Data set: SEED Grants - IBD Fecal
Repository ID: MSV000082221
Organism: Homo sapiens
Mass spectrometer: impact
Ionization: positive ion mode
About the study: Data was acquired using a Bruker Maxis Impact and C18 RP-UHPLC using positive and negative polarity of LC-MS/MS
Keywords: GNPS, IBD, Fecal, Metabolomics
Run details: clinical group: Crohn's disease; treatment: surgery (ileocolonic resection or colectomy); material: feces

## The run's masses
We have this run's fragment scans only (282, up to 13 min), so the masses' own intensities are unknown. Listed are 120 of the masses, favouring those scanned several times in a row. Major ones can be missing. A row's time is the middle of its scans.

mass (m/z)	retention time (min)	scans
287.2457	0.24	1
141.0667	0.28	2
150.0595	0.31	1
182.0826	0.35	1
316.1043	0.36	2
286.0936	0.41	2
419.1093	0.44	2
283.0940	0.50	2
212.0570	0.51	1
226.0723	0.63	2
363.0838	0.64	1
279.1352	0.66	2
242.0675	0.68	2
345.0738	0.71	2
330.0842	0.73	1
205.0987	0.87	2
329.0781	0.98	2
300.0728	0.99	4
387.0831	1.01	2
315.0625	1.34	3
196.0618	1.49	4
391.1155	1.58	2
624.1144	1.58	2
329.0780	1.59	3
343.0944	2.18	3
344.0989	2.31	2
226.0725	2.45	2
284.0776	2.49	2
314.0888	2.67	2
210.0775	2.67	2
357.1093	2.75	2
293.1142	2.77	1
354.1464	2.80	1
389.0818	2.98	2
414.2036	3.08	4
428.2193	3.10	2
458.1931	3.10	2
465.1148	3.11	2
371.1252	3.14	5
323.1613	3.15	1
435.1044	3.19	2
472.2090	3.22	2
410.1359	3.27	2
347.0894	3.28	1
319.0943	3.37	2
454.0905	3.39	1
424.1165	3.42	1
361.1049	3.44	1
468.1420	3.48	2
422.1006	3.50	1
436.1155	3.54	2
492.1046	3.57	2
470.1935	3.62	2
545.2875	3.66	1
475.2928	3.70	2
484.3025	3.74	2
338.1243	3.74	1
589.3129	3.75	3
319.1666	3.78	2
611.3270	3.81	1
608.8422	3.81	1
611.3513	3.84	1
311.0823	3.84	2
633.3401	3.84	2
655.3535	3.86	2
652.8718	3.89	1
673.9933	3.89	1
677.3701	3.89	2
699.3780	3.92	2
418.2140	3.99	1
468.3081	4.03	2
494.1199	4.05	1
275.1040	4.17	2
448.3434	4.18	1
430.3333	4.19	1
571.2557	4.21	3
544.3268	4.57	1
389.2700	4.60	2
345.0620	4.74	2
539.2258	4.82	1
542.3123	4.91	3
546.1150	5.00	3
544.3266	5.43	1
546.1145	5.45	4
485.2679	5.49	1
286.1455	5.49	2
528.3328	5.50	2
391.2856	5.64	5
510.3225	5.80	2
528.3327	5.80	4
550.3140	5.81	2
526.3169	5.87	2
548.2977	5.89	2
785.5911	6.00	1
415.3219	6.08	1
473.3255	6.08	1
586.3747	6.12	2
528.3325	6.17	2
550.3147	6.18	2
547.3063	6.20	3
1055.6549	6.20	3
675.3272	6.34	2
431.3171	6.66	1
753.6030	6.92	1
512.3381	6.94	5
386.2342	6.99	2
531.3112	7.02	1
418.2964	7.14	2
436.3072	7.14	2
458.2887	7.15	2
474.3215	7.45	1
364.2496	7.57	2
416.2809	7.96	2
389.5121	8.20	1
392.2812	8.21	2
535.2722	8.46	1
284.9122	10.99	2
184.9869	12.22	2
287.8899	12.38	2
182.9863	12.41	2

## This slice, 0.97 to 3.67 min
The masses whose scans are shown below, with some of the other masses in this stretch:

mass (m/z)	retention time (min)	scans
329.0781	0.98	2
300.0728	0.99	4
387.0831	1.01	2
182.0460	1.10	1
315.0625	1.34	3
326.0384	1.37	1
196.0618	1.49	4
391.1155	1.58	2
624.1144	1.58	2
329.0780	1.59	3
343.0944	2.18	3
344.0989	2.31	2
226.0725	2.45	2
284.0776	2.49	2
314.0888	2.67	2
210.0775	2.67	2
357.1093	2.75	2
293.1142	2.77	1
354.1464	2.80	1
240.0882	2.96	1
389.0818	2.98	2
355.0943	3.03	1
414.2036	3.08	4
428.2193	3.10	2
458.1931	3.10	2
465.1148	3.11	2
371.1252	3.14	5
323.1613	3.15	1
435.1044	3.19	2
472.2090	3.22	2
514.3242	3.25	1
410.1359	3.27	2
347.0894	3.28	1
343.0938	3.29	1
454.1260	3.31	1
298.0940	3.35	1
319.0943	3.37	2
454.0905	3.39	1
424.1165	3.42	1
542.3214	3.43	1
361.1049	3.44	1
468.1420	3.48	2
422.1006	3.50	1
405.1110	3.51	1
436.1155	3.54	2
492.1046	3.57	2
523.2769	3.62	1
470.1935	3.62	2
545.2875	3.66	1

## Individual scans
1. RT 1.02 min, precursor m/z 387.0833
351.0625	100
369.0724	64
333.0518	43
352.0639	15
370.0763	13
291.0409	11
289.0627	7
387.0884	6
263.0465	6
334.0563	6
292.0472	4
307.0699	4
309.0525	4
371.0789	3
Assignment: Ion C18H15N2O8+, likely [M+H]+ of C18H14N2O8; structure open. Confidence 0.81.
Annotated peaks: 289.0627 C17H9N2O3+ | 309.0525 C16H9N2O5+ (loss of C2H6O3) | 351.0625 C18H11N2O6+ (loss of 2 H2O) | 369.0724 C18H13N2O7+ (loss of H2O) | 387.0884 precursor

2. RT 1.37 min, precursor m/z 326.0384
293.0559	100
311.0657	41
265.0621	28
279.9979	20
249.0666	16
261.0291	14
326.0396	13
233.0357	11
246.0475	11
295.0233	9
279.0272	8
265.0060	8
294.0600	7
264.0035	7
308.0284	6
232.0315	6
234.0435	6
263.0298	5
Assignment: Likely metal adduct ion. Confidence 0.60.

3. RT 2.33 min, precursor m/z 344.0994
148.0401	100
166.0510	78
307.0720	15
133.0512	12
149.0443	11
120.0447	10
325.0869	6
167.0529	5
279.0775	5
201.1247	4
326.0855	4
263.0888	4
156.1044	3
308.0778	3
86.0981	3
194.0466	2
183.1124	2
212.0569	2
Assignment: Ion C17H15N2O6+, likely [M+H]+ of C17H14N2O6; structure open. What was isolated is the M+1 isotope of that ion. Confidence 0.79.

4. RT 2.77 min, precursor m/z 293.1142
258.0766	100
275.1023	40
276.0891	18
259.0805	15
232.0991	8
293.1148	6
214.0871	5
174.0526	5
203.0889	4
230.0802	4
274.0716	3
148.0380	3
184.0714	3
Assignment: Ion formula C14H17N2O5+; adduct and structure open. Confidence 1.00.
Annotated peaks: 214.0871 C13H12NO2+ (loss of CH5NO3) | 232.0991 C13H14NO3+ (loss of CH3NO2) | 258.0766 C14H12NO4+ (loss of H2O + NH3) | 275.1023 C14H15N2O4+ (loss of H2O) | 276.0891 C14H14NO5+ (loss of NH3) | 293.1148 precursor

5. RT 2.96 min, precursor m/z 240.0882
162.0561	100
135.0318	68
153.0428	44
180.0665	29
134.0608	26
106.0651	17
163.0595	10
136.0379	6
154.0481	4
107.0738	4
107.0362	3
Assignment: Ion C11H14NO5+, likely [M+H]+ of C11H13NO5; structure open. Confidence 1.00. Class: Carboxylic acids and derivatives.
Annotated peaks: 106.0651 C7H8N+ | 134.0608 C8H8NO+ | 162.0561 C9H8NO2+ (loss of C2H6O3) | 180.0665 C9H10NO3+ (loss of C2H4O2)

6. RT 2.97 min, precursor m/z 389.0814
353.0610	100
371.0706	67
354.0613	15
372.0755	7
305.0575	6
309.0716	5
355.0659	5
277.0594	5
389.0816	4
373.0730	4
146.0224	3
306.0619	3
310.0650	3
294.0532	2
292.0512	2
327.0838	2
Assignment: Precursor loses H2O to 371.0706, 2 H2O to 353.0610. Formula candidates: C15H15F2N2O8+, score 0.15. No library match.

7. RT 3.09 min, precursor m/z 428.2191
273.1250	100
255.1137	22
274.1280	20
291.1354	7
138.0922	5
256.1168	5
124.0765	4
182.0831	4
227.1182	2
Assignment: Ion formula C23H30N3O5+; adduct and structure open. Confidence 0.97.
Annotated peaks: 138.0922 C8H12NO+ | 255.1137 C15H15N2O2+ | 273.1250 C15H17N2O3+ | 291.1354 C15H19N2O4+

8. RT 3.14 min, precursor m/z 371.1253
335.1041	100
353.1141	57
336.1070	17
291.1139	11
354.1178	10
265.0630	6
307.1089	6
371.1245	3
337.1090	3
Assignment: Ion formula C19H19N2O6+; adduct and structure open. Confidence 0.95.
Annotated peaks: 265.0630 C15H9N2O3+ | 291.1139 C18H15N2O2+ (loss of CH4O4) | 307.1089 C18H15N2O3+ (loss of CH2O2 + H2O) | 335.1041 C19H15N2O4+ (loss of 2 H2O) | 353.1141 C19H17N2O5+ (loss of H2O) | 371.1245 precursor

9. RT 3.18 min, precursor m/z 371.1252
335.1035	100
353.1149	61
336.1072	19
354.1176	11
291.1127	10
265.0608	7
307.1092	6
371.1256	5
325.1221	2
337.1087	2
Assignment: Ion formula C19H19N2O6+; adduct and structure open. Confidence 0.95.
Annotated peaks: 265.0608 C15H9N2O3+ | 307.1092 C18H15N2O3+ (loss of CH2O2 + H2O) | 335.1035 C19H15N2O4+ (loss of 2 H2O) | 353.1149 C19H17N2O5+ (loss of H2O) | 371.1256 precursor

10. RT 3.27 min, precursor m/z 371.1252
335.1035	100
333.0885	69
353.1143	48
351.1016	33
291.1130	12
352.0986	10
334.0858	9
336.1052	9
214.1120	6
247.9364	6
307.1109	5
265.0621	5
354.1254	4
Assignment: Ion formula C19H19N2O6+; adduct and structure open. Confidence 0.95.
Annotated peaks: 265.0621 C15H9N2O3+ | 291.1130 C18H15N2O2+ (loss of CH4O4) | 307.1109 C18H15N2O3+ (loss of CH2O2 + H2O) | 335.1035 C19H15N2O4+ (loss of 2 H2O) | 353.1143 C19H17N2O5+ (loss of H2O)

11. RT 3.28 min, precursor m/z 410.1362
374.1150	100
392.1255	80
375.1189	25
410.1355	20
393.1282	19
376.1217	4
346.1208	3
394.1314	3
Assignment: Tentative composition C21H20N3O6+. Confidence 0.60.
Annotated peaks: 374.1150 C21H16N3O4+ (loss of 2 H2O) | 392.1255 C21H18N3O5+ (loss of H2O) | 410.1355 precursor

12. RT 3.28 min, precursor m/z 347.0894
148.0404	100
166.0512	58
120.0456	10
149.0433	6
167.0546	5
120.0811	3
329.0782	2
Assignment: Ion C16H15N2O7+, likely [M+H]+ of C16H14N2O7; structure open. Confidence 0.98.
Annotated peaks: 120.0456 C7H6NO+ | 148.0404 C8H6NO2+ | 166.0512 C8H8NO3+

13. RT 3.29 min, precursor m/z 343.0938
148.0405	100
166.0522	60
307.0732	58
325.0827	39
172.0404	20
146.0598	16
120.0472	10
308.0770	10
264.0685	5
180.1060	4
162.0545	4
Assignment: Ion C17H15N2O6+, likely [M+H]+ of C17H14N2O6; structure open. Confidence 0.88.
Annotated peaks: 146.0598 C9H8NO+ | 148.0405 C8H6NO2+ | 166.0522 C8H8NO3+ | 172.0404 C10H6NO2+ | 264.0685 C16H10NO3+ (loss of CH5NO3) | 307.0732 C17H11N2O4+ (loss of 2 H2O) | 325.0827 C17H13N2O5+ (loss of H2O)

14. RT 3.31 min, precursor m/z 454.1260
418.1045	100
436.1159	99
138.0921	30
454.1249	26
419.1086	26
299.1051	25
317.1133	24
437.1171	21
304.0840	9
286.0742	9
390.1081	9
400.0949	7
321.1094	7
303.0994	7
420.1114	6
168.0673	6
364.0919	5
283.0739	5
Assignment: Precursor loses H2O to 436.1159, 2 H2O to 418.1045. No confident formula. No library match.

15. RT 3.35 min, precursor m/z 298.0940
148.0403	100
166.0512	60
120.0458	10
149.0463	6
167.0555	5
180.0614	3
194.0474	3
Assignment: Ion C13H16NO7+, likely [M+H]+ of C13H15NO7; structure open. Confidence 0.75.
Annotated peaks: 120.0458 C7H6NO+ | 148.0403 C8H6NO2+ | 166.0512 C8H8NO3+

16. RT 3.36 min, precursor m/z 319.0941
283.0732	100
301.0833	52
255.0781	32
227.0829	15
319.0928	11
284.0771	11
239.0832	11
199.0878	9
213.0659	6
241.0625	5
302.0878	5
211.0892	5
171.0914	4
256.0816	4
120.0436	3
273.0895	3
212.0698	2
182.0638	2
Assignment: Ion C15H15N2O6+, likely [M+H]+ of C15H14N2O6; structure open. Confidence 0.98.
Annotated peaks: 199.0878 C12H11N2O+ | 211.0892 C13H11N2O+ | 213.0659 C12H9N2O2+ | 227.0829 C13H11N2O2+ (loss of C2H4O4) | 239.0832 C14H11N2O2+ (loss of CH4O4) | 241.0625 C13H9N2O3+ (loss of C2H6O3) | 255.0781 C14H11N2O3+ (loss of CH2O2 + H2O) | 283.0732 C15H11N2O4+ (loss of 2 H2O) | 301.0833 C15H13N2O5+ (loss of H2O) | 319.0928 precursor

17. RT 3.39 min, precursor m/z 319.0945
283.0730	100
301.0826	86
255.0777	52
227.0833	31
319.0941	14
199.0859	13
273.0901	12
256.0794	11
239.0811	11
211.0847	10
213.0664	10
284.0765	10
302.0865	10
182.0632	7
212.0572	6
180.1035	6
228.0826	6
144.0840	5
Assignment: Ion C15H15N2O6+, likely [M+H]+ of C15H14N2O6; structure open. Confidence 0.98.
Annotated peaks: 182.0632 C12H8NO+ | 212.0572 C9H10NO5+ | 213.0664 C12H9N2O2+ | 227.0833 C13H11N2O2+ (loss of C2H4O4) | 255.0777 C14H11N2O3+ (loss of CH2O2 + H2O) | 273.0901 C14H13N2O4+ (loss of CH2O2) | 283.0730 C15H11N2O4+ (loss of 2 H2O) | 301.0826 C15H13N2O5+ (loss of H2O) | 319.0941 precursor

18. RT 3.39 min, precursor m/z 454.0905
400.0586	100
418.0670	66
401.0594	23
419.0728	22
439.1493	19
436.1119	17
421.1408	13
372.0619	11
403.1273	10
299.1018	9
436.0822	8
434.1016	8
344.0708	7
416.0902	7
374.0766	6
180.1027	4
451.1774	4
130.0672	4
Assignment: Precursor loses 3 H2O to 400.0586. Formula candidates: C19H15F3N3O7+, score 0.18. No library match.

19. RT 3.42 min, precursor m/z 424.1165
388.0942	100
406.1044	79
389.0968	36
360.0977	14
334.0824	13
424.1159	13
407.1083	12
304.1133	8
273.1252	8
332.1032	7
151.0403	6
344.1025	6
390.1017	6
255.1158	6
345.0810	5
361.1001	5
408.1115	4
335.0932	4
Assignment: Precursor loses H2O to 406.1044, 2 H2O to 388.0942. No confident formula. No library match.

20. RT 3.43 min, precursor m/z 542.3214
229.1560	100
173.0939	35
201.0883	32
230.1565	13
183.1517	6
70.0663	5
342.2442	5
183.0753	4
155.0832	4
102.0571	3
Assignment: Ion C25H44N5O8+, likely [M+H]+ of C25H43N5O8; structure open. Confidence 0.99. Class: Polypeptides.
Annotated peaks: 70.0663 C4H8N+ | 173.0939 C7H13N2O3+ | 183.1517 C10H19N2O+ | 201.0883 C8H13N2O4+ | 229.1560 C11H21N2O3+

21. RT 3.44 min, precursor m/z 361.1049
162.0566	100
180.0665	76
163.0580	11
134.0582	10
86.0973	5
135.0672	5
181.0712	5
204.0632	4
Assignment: Ion C17H17N2O7+, likely [M+H]+ of C17H16N2O7; structure open. Confidence 0.91.
Annotated peaks: 135.0672 C5H11O4+ | 162.0566 C9H8NO2+ | 180.0665 C9H10NO3+

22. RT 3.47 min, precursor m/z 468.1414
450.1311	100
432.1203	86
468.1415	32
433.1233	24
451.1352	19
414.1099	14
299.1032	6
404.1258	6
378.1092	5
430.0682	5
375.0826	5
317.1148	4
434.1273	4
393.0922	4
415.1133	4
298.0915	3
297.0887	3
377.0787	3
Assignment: Precursor loses H2O to 450.1311, 2 H2O to 432.1203, 3 H2O to 414.1099. Formula candidates: C17H26NO14+, score 0.34. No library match.

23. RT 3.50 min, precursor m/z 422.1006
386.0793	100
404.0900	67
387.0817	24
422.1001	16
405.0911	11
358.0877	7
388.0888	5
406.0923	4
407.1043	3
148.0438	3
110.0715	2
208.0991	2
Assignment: Tentative composition C21H16N3O7+. Confidence 0.66.
Annotated peaks: 358.0877 C20H12N3O4+ (loss of CH2O2 + H2O) | 386.0793 C21H12N3O5+ (loss of 2 H2O) | 404.0900 C21H14N3O6+ (loss of H2O) | 422.1001 precursor

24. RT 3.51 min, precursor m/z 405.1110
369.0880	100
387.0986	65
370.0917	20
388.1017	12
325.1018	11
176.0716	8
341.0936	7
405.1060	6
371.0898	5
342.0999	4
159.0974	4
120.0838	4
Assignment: Ion C22H17N2O6+, likely [M+H]+ of C22H16N2O6; structure open. Confidence 0.91.
Annotated peaks: 176.0716 C10H10NO2+ | 325.1018 C21H13N2O2+ (loss of CH4O4) | 341.0936 C21H13N2O3+ (loss of CH2O2 + H2O) | 369.0880 C22H13N2O4+ (loss of 2 H2O) | 387.0986 C22H15N2O5+ (loss of H2O)

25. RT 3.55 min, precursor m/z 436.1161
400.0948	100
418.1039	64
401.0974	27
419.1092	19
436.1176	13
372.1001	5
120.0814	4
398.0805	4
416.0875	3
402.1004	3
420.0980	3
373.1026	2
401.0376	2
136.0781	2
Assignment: Precursor loses H2O to 418.1039, 2 H2O to 400.0948. Formula candidates: C20H17F3N3O5+, score 0.21. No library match.

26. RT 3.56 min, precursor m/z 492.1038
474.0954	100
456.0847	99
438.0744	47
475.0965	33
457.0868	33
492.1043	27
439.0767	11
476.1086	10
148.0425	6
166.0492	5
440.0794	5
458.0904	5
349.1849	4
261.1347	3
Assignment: Precursor loses H2O to 474.0954, 2 H2O to 456.0847, 3 H2O to 438.0744. No confident formula. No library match.

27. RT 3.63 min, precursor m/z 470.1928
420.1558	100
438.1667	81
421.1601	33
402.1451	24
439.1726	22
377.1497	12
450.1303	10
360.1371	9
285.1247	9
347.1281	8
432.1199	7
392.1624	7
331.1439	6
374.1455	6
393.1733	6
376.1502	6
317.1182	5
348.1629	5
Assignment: Likely metal adduct ion. Confidence 0.52.

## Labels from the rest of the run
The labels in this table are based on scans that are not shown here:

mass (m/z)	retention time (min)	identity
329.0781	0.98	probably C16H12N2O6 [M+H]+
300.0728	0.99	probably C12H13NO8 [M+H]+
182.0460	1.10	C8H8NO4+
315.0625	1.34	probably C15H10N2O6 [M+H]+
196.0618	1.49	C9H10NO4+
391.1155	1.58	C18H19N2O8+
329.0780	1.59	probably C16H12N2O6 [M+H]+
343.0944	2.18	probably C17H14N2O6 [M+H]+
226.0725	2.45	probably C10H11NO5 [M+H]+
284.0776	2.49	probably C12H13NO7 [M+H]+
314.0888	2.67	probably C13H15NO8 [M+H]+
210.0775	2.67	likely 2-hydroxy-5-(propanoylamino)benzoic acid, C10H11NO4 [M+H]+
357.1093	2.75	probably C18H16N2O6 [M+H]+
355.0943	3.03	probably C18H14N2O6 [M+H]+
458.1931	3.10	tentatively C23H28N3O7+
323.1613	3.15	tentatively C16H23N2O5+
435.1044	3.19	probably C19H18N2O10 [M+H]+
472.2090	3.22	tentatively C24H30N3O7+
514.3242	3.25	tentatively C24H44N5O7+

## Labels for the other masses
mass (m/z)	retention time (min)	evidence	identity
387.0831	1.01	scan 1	probably C18H14N2O8 [M+H]+
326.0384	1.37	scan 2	probably a metal adduct ion
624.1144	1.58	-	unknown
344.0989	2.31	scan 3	perhaps an isotope peak of C17H15N2O6+
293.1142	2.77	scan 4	C14H17N2O5+
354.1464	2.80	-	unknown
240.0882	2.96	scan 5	probably C11H13NO5 [M+H]+
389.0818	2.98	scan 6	unknown
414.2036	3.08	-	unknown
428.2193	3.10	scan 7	C23H30N3O5+
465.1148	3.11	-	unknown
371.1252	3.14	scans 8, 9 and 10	C19H19N2O6+
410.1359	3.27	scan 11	tentatively C21H20N3O6+
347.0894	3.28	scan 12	probably C16H14N2O7 [M+H]+
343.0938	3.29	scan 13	probably C17H14N2O6 [M+H]+
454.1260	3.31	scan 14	unknown
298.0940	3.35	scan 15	probably C13H15NO7 [M+H]+
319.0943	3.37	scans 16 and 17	probably C15H14N2O6 [M+H]+
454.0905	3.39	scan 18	unknown
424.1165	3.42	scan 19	unknown
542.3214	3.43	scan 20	probably C25H43N5O8 [M+H]+
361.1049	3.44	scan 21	probably C17H16N2O7 [M+H]+
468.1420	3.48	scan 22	unknown
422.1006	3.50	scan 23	tentatively C21H16N3O7+
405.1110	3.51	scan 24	probably C22H16N2O6 [M+H]+
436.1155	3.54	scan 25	unknown
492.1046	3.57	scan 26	unknown
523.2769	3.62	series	probably a PEG-type polymer or detergent, in a series with steps of C2H4O
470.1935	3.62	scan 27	probably a metal adduct ion
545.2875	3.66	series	probably a PEG-type polymer or detergent, in a series with steps of C2H4O